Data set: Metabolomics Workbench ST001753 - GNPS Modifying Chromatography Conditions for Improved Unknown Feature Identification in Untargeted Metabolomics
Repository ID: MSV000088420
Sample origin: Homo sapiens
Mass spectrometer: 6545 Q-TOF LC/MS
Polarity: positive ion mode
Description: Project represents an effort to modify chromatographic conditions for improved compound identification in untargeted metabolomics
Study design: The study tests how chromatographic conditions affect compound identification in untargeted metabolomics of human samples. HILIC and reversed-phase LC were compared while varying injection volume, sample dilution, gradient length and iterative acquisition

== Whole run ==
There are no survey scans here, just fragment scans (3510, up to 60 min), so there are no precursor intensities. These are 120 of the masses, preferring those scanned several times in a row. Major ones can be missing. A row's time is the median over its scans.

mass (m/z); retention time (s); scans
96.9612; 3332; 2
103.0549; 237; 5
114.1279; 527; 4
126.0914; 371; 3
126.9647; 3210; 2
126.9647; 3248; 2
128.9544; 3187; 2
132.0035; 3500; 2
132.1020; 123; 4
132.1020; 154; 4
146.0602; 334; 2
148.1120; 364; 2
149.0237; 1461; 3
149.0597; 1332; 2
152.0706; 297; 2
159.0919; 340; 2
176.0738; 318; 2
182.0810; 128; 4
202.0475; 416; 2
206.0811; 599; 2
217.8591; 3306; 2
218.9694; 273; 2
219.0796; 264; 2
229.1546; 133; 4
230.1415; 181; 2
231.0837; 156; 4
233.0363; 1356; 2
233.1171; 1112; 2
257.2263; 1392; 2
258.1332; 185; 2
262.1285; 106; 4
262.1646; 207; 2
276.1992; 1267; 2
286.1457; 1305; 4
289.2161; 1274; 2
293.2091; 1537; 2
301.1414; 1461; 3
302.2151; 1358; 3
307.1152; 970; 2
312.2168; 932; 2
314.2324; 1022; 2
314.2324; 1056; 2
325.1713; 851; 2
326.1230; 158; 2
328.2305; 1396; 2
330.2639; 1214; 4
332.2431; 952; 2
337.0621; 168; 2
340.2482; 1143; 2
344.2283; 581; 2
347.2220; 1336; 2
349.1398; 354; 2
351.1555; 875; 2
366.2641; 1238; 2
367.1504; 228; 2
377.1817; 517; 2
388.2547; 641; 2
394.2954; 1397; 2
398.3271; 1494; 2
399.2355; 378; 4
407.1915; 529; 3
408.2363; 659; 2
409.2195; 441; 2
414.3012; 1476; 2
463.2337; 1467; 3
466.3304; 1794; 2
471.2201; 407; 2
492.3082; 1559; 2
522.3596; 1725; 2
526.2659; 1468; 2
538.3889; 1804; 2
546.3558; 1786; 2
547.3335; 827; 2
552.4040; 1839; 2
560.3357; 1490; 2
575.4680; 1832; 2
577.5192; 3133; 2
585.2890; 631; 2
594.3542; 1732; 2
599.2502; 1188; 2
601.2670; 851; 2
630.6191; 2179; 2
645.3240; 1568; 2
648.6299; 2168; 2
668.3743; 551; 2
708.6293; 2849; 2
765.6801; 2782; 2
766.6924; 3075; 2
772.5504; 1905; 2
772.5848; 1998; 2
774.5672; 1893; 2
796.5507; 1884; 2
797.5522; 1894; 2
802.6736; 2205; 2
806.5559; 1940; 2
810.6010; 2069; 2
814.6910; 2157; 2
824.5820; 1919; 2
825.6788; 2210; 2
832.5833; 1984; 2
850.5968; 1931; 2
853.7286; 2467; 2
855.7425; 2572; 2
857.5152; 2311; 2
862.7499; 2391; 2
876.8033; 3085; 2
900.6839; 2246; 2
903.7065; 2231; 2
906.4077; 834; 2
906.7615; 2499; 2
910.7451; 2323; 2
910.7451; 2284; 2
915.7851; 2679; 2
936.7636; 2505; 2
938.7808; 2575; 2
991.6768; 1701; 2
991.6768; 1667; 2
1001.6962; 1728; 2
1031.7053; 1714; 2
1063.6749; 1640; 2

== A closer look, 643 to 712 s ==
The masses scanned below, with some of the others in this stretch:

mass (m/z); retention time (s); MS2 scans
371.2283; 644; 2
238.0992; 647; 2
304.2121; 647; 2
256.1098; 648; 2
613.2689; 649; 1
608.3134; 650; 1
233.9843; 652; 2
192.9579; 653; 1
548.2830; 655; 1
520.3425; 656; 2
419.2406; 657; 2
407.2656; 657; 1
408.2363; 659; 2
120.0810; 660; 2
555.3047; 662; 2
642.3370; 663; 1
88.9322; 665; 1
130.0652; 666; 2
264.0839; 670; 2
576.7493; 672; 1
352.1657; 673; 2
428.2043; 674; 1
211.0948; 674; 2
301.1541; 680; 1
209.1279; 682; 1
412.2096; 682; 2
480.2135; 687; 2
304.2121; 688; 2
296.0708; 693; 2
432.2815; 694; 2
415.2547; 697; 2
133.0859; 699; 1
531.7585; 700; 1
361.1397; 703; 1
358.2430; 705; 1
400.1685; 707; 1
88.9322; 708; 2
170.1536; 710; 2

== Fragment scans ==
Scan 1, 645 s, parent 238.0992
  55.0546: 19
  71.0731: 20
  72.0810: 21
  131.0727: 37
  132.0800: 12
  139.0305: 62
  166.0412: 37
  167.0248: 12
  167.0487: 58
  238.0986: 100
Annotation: The ion is C13H17ClNO+. Class: Oxazinanes.
Peak assignments:
- 55.0546 C4H7+
- 72.0810 C4H10N+
- 131.0727 C9H9N+•
- 132.0800 C9H10N+
- 139.0305 C8H8Cl+ (C5H9NO lost)
- 166.0412 C9H9ClN+ (C4H8O lost)
- 167.0248 C9H8ClO+ (C4H9N lost)
- 167.0487 C9H10ClN+•
- 238.0986 C13H17ClNO+ precursor

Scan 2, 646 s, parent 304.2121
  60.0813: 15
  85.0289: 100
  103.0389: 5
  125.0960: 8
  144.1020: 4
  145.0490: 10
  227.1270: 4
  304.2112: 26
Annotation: Level 3: CAR 8:0;O | C15H29NO5 | [M+H]+.
Peak assignments:
- 60.0813 C3H10N+
- 85.0289 C4H5O2+
- 103.0389 C4H7O3+
- 125.0960 C8H13O+
- 144.1020 C7H14NO2+
- 145.0490 C6H9O4+
- 227.1270 C12H19O4+
- 304.2112 C15H30NO5+ precursor

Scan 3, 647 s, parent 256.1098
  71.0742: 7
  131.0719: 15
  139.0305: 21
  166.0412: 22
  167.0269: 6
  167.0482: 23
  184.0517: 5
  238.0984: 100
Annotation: C13H18ClNO2, seen as [M+H]+. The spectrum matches Radafaxine, c1ccc(Cl)cc1C1(O)OCC(C)(C)NC1C (MSI level 2). Alternative with the same formula: hydroxybupropion (CC(NC(C)(C)CO)C(=O)c1cccc(Cl)c1). Compound class: Organoheterocyclic compounds / Oxazinanes.
Peak assignments:
- 131.0719 C9H9N+•
- 139.0305 C8H8Cl+
- 166.0412 C9H9ClN+ (C4H10O2 lost)
- 184.0517 C9H11ClNO+ (C4H8O lost)
- 238.0984 C13H17ClNO+ (H2O lost)

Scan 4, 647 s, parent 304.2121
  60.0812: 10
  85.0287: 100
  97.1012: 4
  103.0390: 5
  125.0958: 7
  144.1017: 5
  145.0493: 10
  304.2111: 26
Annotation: Fragments are those of a acylcarnitine. Mass fits CAR 8:0;O, C15H29NO5, as [M+H]+.
Peak assignments:
- 60.0812 C3H10N+
- 85.0287 C4H5O2+
- 97.1012 C7H13+
- 103.0390 C4H7O3+
- 125.0958 C8H13O+
- 144.1017 C7H14NO2+
- 145.0493 C6H9O4+
- 304.2111 C15H30NO5+ precursor

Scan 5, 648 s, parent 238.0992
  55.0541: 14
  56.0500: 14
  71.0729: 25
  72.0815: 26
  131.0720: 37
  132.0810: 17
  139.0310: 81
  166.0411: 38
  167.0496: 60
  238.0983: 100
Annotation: Comes out with scan 3, and the two masses fit one molecule, C13H18ClNO2, as [M+H]+ there and [M+H-H2O]+ here. That would make the ion C13H17ClNO+.
Peak assignments:
- 55.0541 C4H7+
- 56.0500 C3H6N+
- 72.0815 C4H10N+
- 131.0720 C9H9N+•
- 132.0810 C9H10N+
- 139.0310 C8H8Cl+ (C5H9NO lost)
- 166.0411 C9H9ClN+ (C4H8O lost)
- 167.0496 C9H10ClN+•
- 238.0983 C13H17ClNO+ precursor

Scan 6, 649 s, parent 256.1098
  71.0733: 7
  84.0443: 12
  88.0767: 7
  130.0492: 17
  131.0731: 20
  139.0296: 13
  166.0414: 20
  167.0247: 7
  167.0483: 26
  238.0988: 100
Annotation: Tentative: Radafaxine (C13H18ClNO2, [M+H]+), CC1NC(C)(C)COC1(O)c1cccc(Cl)c1, or a close isomer. Could also be hydroxybupropion (CC(NC(C)(C)CO)C(=O)c1cccc(Cl)c1). Class: Organoheterocyclic compounds / Oxazinanes.
Peak assignments:
- 131.0731 C9H9N+•
- 166.0414 C9H9ClN+ (C4H10O2 lost)
- 167.0247 C9H8ClO+ (C4H11NO lost)
- 167.0483 C9H10ClN+•
- 238.0988 C13H17ClNO+ (H2O lost)

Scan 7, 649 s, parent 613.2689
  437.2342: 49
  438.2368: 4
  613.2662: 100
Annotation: Ion C24H46NaO16+, likely [M+Na]+ of C24H46O16; structure open. Class: Organooxygen compounds. Another ion of the same compound would help confirm this.
Peak assignments:
- 437.2342 C18H38NaO10+
- 613.2662 C24H46NaO16+ precursor

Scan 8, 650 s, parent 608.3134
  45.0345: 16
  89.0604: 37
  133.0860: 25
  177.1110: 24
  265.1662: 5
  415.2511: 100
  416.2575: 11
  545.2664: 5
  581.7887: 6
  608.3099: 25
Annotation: Elutes with scan 7, and together they fit one molecule, C24H46O16, as [M+Na]+ there and [M+NH4]+ here. So this ion is probably C24H50NO16+.
Structure candidates for C24H46O16 [M+NH4]+, most likely first:
- O=C(O)C1OC(OCCOCCOCCOCCOCCOCCOCCOCCOCCO)C(O)C(O)C1O (in silico), p=0.18
- none of these, p=0.82
Peak assignments:
- 89.0604 C4H9O2+
- 133.0860 C6H13O3+
- 177.1110 C8H17O4+
- 415.2511 C18H39O10+
- 608.3099 C24H50NO16+ precursor

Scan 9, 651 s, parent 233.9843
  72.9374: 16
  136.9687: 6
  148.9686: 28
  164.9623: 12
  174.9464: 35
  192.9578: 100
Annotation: Reads as inorganic or metal-containing ion.

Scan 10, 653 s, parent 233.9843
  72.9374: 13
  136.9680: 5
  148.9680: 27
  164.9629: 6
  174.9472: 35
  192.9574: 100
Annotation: Reads as inorganic or metal-containing ion.

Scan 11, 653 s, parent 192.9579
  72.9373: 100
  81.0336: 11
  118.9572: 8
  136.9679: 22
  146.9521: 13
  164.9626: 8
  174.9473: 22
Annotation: Reads as inorganic or metal-containing ion.

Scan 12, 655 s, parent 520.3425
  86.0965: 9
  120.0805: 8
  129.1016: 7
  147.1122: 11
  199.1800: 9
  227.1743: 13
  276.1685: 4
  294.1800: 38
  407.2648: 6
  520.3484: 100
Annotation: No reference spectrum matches. No confident formula. Low-mass fragments fit 147.1122 C6H15N2O2+, 120.0805 C8H10N+, 86.0965 C5H12N+. Possible markers: 120.0805 (phenylalanine immonium), 86.0965 (leucine or isoleucine immonium).

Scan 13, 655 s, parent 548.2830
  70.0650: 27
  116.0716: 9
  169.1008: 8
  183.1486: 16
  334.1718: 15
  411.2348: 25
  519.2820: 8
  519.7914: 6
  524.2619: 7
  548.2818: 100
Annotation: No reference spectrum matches. No confident formula. Low-mass fragments fit 169.1008 C13H13+, 70.0650 C4H8N+. Possible markers: 70.0650 (proline immonium).

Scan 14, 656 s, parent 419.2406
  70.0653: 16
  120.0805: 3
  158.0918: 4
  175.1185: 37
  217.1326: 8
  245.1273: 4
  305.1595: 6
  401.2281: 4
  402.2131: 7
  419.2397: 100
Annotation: [M+H]+ of C20H30N6O4; a weak lead is prolylphenylalanylarginine, NC(N)=NCCCC(NC(=O)C(Cc1ccccc1)NC(=O)C1CCCN1)C(=O)O or something close to it. Class: Polypeptides.
Structure candidates for C20H30N6O4 [M+H]+, most likely first:
- prolylphenylalanylarginine, NC(N)=NCCCC(NC(=O)C(Cc1ccccc1)NC(=O)C1CCCN1)C(=O)O, p=0.44
- none of these, p=0.56
Peak assignments:
- 70.0653 C4H8N+
- 120.0805 C8H10N+
- 158.0918 C6H12N3O2+
- 175.1185 C6H15N4O2+
- 217.1326 C13H17N2O+
- 245.1273 C14H17N2O2+
- 305.1595 C15H21N4O3+
- 401.2281 C20H29N6O3+ (H2O lost)
- 402.2131 C20H28N5O4+ (NH3 lost)
- 419.2397 C20H31N6O4+ precursor

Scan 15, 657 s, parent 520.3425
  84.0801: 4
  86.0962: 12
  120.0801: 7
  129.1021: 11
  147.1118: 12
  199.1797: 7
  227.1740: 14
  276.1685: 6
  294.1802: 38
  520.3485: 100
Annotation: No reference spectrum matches. No confident formula. Low-mass fragments fit 147.1118 C6H15N2O2+, 120.0801 C8H10N+, 86.0962 C5H12N+, 84.0801 C5H10N+. Possible markers: 120.0801 (phenylalanine immonium), 86.0962 (leucine or isoleucine immonium).

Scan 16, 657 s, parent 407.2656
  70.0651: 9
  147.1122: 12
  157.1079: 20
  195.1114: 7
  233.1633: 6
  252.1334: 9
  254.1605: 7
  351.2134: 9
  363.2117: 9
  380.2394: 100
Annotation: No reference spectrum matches. Formula candidates: C21H35N4O4+, score 0.16. Low-mass fragments fit 147.1122 C6H15N2O2+, 70.0651 C4H8N+.

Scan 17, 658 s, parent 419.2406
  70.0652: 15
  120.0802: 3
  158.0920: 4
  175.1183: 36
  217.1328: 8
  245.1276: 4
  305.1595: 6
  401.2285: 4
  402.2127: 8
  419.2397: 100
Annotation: [M+H]+ of C20H30N6O4; a weak lead is prolylphenylalanylarginine, NC(N)=NCCCC(NC(=O)C(Cc1ccccc1)NC(=O)C1CCCN1)C(=O)O or something close to it. Class: Polypeptides.
Structure candidates for C20H30N6O4 [M+H]+, most likely first:
- prolylphenylalanylarginine, NC(N)=NCCCC(NC(=O)C(Cc1ccccc1)NC(=O)C1CCCN1)C(=O)O, p=0.44
- none of these, p=0.56
Peak assignments:
- 70.0652 C4H8N+
- 120.0802 C8H10N+
- 158.0920 C6H12N3O2+
- 175.1183 C6H15N4O2+
- 217.1328 C13H17N2O+
- 245.1276 C14H17N2O2+
- 305.1595 C15H21N4O3+
- 401.2285 C20H29N6O3+ (H2O lost)
- 402.2127 C20H28N5O4+ (NH3 lost)
- 419.2397 C20H31N6O4+ precursor

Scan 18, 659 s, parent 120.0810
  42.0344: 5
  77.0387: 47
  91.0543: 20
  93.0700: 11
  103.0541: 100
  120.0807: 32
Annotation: The ion is C8H10N+.
Peak assignments:
- 42.0344 C2H4N+ (C6H6 lost)
- 77.0387 C6H5+ (C2H5N lost)
- 91.0543 C7H7+ (CH3N lost)
- 93.0700 C7H9+ (HCN lost)
- 103.0541 C8H7+ (NH3 lost)
- 120.0807 C8H10N+ precursor

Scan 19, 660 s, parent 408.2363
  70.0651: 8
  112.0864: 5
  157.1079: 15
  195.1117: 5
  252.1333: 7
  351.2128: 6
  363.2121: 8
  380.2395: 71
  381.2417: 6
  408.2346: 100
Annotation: Ion C18H30N7O4+, likely [M+H]+ of C18H29N7O4; structure open. Class: Carboxylic acids and derivatives.
Structure candidates for C18H29N7O4 [M+H]+, most likely first:
- N=C(N)NCCCC1NC(=O)C2CCCN2C(=O)C2CCCN2C(=O)CNC1=O (in silico), p=0.14
- N=C(N)NCCCC1NC(=O)CNC(=O)C2CCCN2C(=O)C2CCCN2C1=O (in silico), p=0.05
- none of these, p=0.81
Peak assignments:
- 70.0651 C4H8N+
- 112.0864 C5H10N3+
- 157.1079 C6H13N4O+
- 195.1117 C10H15N2O2+
- 252.1333 C12H18N3O3+
- 351.2128 C16H27N6O3+ (C2H3NO lost)
- 363.2121 C17H27N6O3+ (CH3NO lost)
- 380.2395 C17H30N7O3+ (CO lost)
- 408.2346 C18H30N7O4+ precursor

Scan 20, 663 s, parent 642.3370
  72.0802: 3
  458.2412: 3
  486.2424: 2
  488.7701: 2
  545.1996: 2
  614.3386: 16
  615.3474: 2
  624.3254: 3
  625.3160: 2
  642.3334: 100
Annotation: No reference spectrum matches. No confident formula. Losses from the precursor: H2O to 624.3254, CO to 614.3386. Low-mass fragments fit 72.0802 C4H10N+.

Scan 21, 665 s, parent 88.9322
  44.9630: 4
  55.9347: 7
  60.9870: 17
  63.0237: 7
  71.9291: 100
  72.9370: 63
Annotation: Reads as inorganic or metal-containing ion.

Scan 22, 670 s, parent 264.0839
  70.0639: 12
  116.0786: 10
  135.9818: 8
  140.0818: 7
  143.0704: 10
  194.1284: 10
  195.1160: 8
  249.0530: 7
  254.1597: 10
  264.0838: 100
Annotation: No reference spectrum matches. No confident formula. Low-mass fragments fit 143.0704 C7H11O3+.

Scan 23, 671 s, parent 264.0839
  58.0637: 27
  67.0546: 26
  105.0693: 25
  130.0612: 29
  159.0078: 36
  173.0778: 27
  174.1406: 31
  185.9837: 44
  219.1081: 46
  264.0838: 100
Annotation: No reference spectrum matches. No confident formula. Low-mass fragments fit 105.0693 C8H9+, 67.0546 C5H7+.

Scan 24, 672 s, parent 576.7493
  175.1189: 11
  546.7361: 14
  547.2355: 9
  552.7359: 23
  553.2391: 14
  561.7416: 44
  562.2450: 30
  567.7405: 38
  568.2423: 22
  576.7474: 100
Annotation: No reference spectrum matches. No confident formula. Losses from the precursor: CH2O to 546.7361.

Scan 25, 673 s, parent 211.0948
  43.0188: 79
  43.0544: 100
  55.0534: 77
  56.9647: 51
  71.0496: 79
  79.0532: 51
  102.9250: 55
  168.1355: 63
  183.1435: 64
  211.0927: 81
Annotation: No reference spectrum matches. No confident formula. Losses from the precursor: C5H8O4 to 79.0532. Low-mass fragments fit 71.0496 C4H7O+, 55.0534 C4H7+, 43.0544 C3H7+, 43.0188 C2H3O+.

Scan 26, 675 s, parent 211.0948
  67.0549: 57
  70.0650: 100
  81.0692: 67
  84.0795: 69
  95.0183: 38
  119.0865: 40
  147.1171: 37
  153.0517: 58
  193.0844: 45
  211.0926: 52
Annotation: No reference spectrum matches. No confident formula. Losses from the precursor: H2O to 193.0844. Low-mass fragments fit 81.0692 C6H9+, 70.0650 C4H8N+, 67.0549 C5H7+. Possible markers: 70.0650 (proline immonium).

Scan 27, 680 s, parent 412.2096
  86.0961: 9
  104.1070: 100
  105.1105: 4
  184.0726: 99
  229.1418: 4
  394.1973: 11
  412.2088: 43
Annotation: Tentatively the lipid LPC 9:1;O (C17H34NO8P, [M+H]+).
Peak assignments:
- 86.0961 C5H12N+
- 104.1070 C5H14NO+
- 184.0726 C5H15NO4P+
- 229.1418 C12H21O4+
- 394.1973 C17H33NO7P+ (H2O lost)
- 412.2088 C17H35NO8P+ precursor

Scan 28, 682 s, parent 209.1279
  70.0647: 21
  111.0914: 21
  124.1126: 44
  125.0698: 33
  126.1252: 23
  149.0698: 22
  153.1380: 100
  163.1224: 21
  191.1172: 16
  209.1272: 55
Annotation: Best ion formula, uncertain: C11H17N2O2+.
Peak assignments:
- 70.0647 C4H8N+
- 111.0914 C6H11N2+ (C5H6O2 lost)
- 124.1126 C8H14N+ (C3H3NO2 lost)
- 125.0698 C6H9N2O+ (C5H8O lost)
- 149.0698 C8H9N2O+ (C3H8O lost)
- 153.1380 C9H17N2+ (C2O2 lost)
- 163.1224 C10H15N2+ (CH2O2 lost)
- 191.1172 C11H15N2O+ (H2O lost)
- 209.1272 C11H17N2O2+ precursor

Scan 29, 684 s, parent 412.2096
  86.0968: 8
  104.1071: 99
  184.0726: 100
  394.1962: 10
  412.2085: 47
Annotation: Tentatively the lipid LPC 9:1;O (C17H34NO8P, [M+H]+).
Peak assignments:
- 86.0968 C5H12N+
- 104.1071 C5H14NO+
- 184.0726 C5H15NO4P+
- 394.1962 C17H33NO7P+ (H2O lost)
- 412.2085 C17H35NO8P+ precursor

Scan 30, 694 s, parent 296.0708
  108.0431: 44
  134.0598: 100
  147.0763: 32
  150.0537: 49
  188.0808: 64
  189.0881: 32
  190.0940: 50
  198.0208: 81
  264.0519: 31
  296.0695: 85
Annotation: Acetyl-sulfamethoxazole, CC(=O)Nc1ccc(S(=O)(=O)Nc2cc(C)on2)cc1; C12H13N3O4S, [M+H]+. No standard was run.

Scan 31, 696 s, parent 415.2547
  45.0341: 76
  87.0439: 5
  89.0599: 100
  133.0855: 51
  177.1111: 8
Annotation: Likely Nonaethylene glycol, OCCOCCOCCOCCOCCOCCOCCOCCOCCO (C18H38O10, [M+H]+). Class: Organooxygen compounds.
Structure candidates for C18H38O10 [M+H]+, most likely first:
- Nonaethylene glycol, OCCOCCOCCOCCOCCOCCOCCOCCOCCO, p=0.72
- none of these, p=0.28
Peak assignments:
- 45.0341 C2H5O+
- 87.0439 C4H7O2+
- 89.0599 C4H9O2+ (piece *CCOCCO)
- 133.0855 C6H13O3+ (piece *CCOCCOCCO)
- 177.1111 C8H17O4+ (piece *CCOCCOCCOCCO)

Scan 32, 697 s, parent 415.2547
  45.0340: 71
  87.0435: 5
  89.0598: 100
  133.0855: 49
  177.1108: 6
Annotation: Likely Nonaethylene glycol, OCCOCCOCCOCCOCCOCCOCCOCCOCCO (C18H38O10, [M+H]+). Class: Organooxygen compounds.
Structure candidates for C18H38O10 [M+H]+, most likely first:
- Nonaethylene glycol, OCCOCCOCCOCCOCCOCCOCCOCCOCCO, p=0.72
- none of these, p=0.28
Peak assignments:
- 45.0340 C2H5O+
- 87.0435 C4H7O2+
- 89.0598 C4H9O2+ (piece *CCOCCO)
- 133.0855 C6H13O3+ (piece *CCOCCOCCO)
- 177.1108 C8H17O4+ (piece *CCOCCOCCOCCO)

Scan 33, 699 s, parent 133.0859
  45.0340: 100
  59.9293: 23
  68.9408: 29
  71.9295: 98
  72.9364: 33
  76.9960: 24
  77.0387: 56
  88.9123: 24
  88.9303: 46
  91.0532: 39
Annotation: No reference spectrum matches. No confident formula. Low-mass fragments fit 45.0340 C2H5O+.

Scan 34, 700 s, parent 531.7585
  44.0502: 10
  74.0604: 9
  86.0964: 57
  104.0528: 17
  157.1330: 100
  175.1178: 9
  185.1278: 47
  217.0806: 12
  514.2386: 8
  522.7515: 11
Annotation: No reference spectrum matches. No confident formula. Low-mass fragments fit 86.0964 C5H12N+, 74.0604 C3H8NO+, 44.0502 C2H6N+. Possible markers: 86.0964 (leucine or isoleucine immonium).

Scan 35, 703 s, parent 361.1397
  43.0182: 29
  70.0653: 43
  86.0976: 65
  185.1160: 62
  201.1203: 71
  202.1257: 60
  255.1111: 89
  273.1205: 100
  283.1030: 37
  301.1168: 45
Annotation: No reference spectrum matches. No confident formula. Losses from the precursor: C2H4O2 to 301.1168. Low-mass fragments fit 70.0653 C4H8N+, 43.0182 C2H3O+. Possible markers: 70.0653 (proline immonium).

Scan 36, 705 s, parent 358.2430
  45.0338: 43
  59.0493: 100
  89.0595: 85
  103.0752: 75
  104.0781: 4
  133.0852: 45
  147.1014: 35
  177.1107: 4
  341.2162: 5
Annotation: Likely COCCOCCOCCOCCOCCOCCOCCO (C15H32O8, [M+NH4]+). Class: Organooxygen compounds.
Structure candidates for C15H32O8 [M+NH4]+, most likely first:
- COCCOCCOCCOCCOCCOCCOCCO, p=0.77
- none of these, p=0.23
Peak assignments:
- 45.0338 C2H5O+
- 59.0493 C3H7O+
- 89.0595 C4H9O2+
- 103.0752 C5H11O2+ (piece *CCOCCOC)
- 133.0852 C6H13O3+
- 147.1014 C7H15O3+ (piece *CCOCCOCCOC)
- 177.1107 C8H17O4+
- 341.2162 C15H33O8+ (NH3 lost)

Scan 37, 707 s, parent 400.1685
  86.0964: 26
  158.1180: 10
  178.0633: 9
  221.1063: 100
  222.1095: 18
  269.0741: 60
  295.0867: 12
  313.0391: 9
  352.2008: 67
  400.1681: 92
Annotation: Likely Quetiapine Sulfoxide, [O-][S+]1c2ccccc2N=C(N2CCN(CCOCCO)CC2)c2ccccc21 (C21H25N3O3S, [M+H]+). Class: Benzothiazepines.
Structure candidates for C21H25N3O3S [M+H]+, most likely first:
- Quetiapine Sulfoxide, [O-][S+]1c2ccccc2N=C(N2CCN(CCOCCO)CC2)c2ccccc21, p=0.82
- none of these, p=0.18
Peak assignments:
- 86.0964 C5H12N+
- 158.1180 C8H16NO2+
- 178.0633 C5H12N3O2S+
- 221.1063 C15H13N2+
- 269.0741 C15H13N2OS+
- 352.2008 C21H26N3O2+ (OS lost)
- 400.1681 C21H26N3O3S+ precursor

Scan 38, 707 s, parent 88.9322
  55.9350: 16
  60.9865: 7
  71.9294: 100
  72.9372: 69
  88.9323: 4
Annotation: Reads as inorganic or metal-containing ion.

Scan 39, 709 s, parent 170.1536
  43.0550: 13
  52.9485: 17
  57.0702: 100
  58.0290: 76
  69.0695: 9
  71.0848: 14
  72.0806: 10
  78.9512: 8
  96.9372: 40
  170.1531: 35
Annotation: Best ion formula, uncertain: C10H20NO+.
Peak assignments:
- 43.0550 C3H7+
- 57.0702 C4H9+
- 58.0290 C2H4NO+
- 69.0695 C5H9+
- 71.0848 C5H11+ (C5H9NO lost)
- 72.0806 C4H10N+ (C6H10O lost)
- 170.1531 C10H20NO+ precursor

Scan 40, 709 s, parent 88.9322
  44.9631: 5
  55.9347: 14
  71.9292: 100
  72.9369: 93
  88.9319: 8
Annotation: Reads as inorganic or metal-containing ion.

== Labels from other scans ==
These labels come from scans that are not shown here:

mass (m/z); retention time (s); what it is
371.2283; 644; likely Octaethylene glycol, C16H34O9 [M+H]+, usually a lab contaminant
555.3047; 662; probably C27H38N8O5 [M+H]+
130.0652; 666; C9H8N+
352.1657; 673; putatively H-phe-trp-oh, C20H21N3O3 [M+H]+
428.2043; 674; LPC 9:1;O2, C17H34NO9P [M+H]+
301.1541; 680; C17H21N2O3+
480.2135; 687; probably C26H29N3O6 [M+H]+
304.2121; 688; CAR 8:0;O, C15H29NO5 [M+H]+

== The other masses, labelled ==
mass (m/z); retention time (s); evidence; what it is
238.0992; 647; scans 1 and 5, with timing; probably [M+H-H2O]+ of the molecule that gives 256.1098 (putatively Radafaxine or an isomer)
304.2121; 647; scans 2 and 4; CAR 8:0;O, C15H29NO5 [M+H]+
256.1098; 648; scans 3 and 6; putatively Radafaxine or an isomer, C13H18ClNO2 [M+H]+
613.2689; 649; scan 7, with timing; probably [M+Na]+ of the molecule that gives 608.3134 (C24H46O16)
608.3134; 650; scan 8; probably C24H46O16 [M+NH4]+
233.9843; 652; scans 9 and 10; probably an inorganic or metal-containing ion
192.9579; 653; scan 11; probably an inorganic or metal-containing ion
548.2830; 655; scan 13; not assigned
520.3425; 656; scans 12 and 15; not assigned
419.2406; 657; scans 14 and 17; tentatively prolylphenylalanylarginine or an isomer, C20H30N6O4 [M+H]+
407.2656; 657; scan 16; not assigned
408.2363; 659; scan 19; probably C18H29N7O4 [M+H]+
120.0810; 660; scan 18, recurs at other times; C8H10N+ (perhaps background, or a peak's tail)
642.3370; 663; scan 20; not assigned
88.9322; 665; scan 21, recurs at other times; probably an inorganic or metal-containing ion (perhaps background, or a peak's tail)
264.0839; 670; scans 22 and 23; not assigned
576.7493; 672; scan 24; not assigned
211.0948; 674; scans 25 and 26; not assigned
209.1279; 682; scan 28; tentatively C11H17N2O2+
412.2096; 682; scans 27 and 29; tentatively LPC 9:1;O, C17H34NO8P [M+H]+
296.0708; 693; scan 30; likely Acetyl-sulfamethoxazole, C12H13N3O4S [M+H]+
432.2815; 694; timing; probably [M+NH4]+ of the molecule that gives 415.2547 (likely Nonaethylene glycol), usually a lab contaminant
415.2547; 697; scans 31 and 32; likely Nonaethylene glycol, C18H38O10 [M+H]+, usually a lab contaminant
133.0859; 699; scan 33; not assigned
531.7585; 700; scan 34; not assigned
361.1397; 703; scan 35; not assigned
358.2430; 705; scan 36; likely COCCOCCOCCOCCOCCOCCOCCO, C15H32O8 [M+NH4]+, usually a lab contaminant
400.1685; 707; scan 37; likely Quetiapine Sulfoxide, C21H25N3O3S [M+H]+
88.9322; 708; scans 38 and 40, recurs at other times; probably an inorganic or metal-containing ion (perhaps background, or a peak's tail)
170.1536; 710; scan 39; tentatively C10H20NO+

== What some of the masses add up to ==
- At 648 s, 2 masses probably come from one molecule, putatively Radafaxine or an isomer (C13H18ClNO2): 256.1098 [M+H]+ and 238.0992 [M+H-H2O]+.
- At 650 s, 2 masses probably come from one molecule, C24H46O16: 608.3134 [M+NH4]+ and 613.2689 [M+Na]+.
- At 697 s, 2 masses probably come from one molecule, likely Nonaethylene glycol (C18H38O10), usually a lab contaminant: 415.2547 [M+H]+ and 432.2815 [M+NH4]+.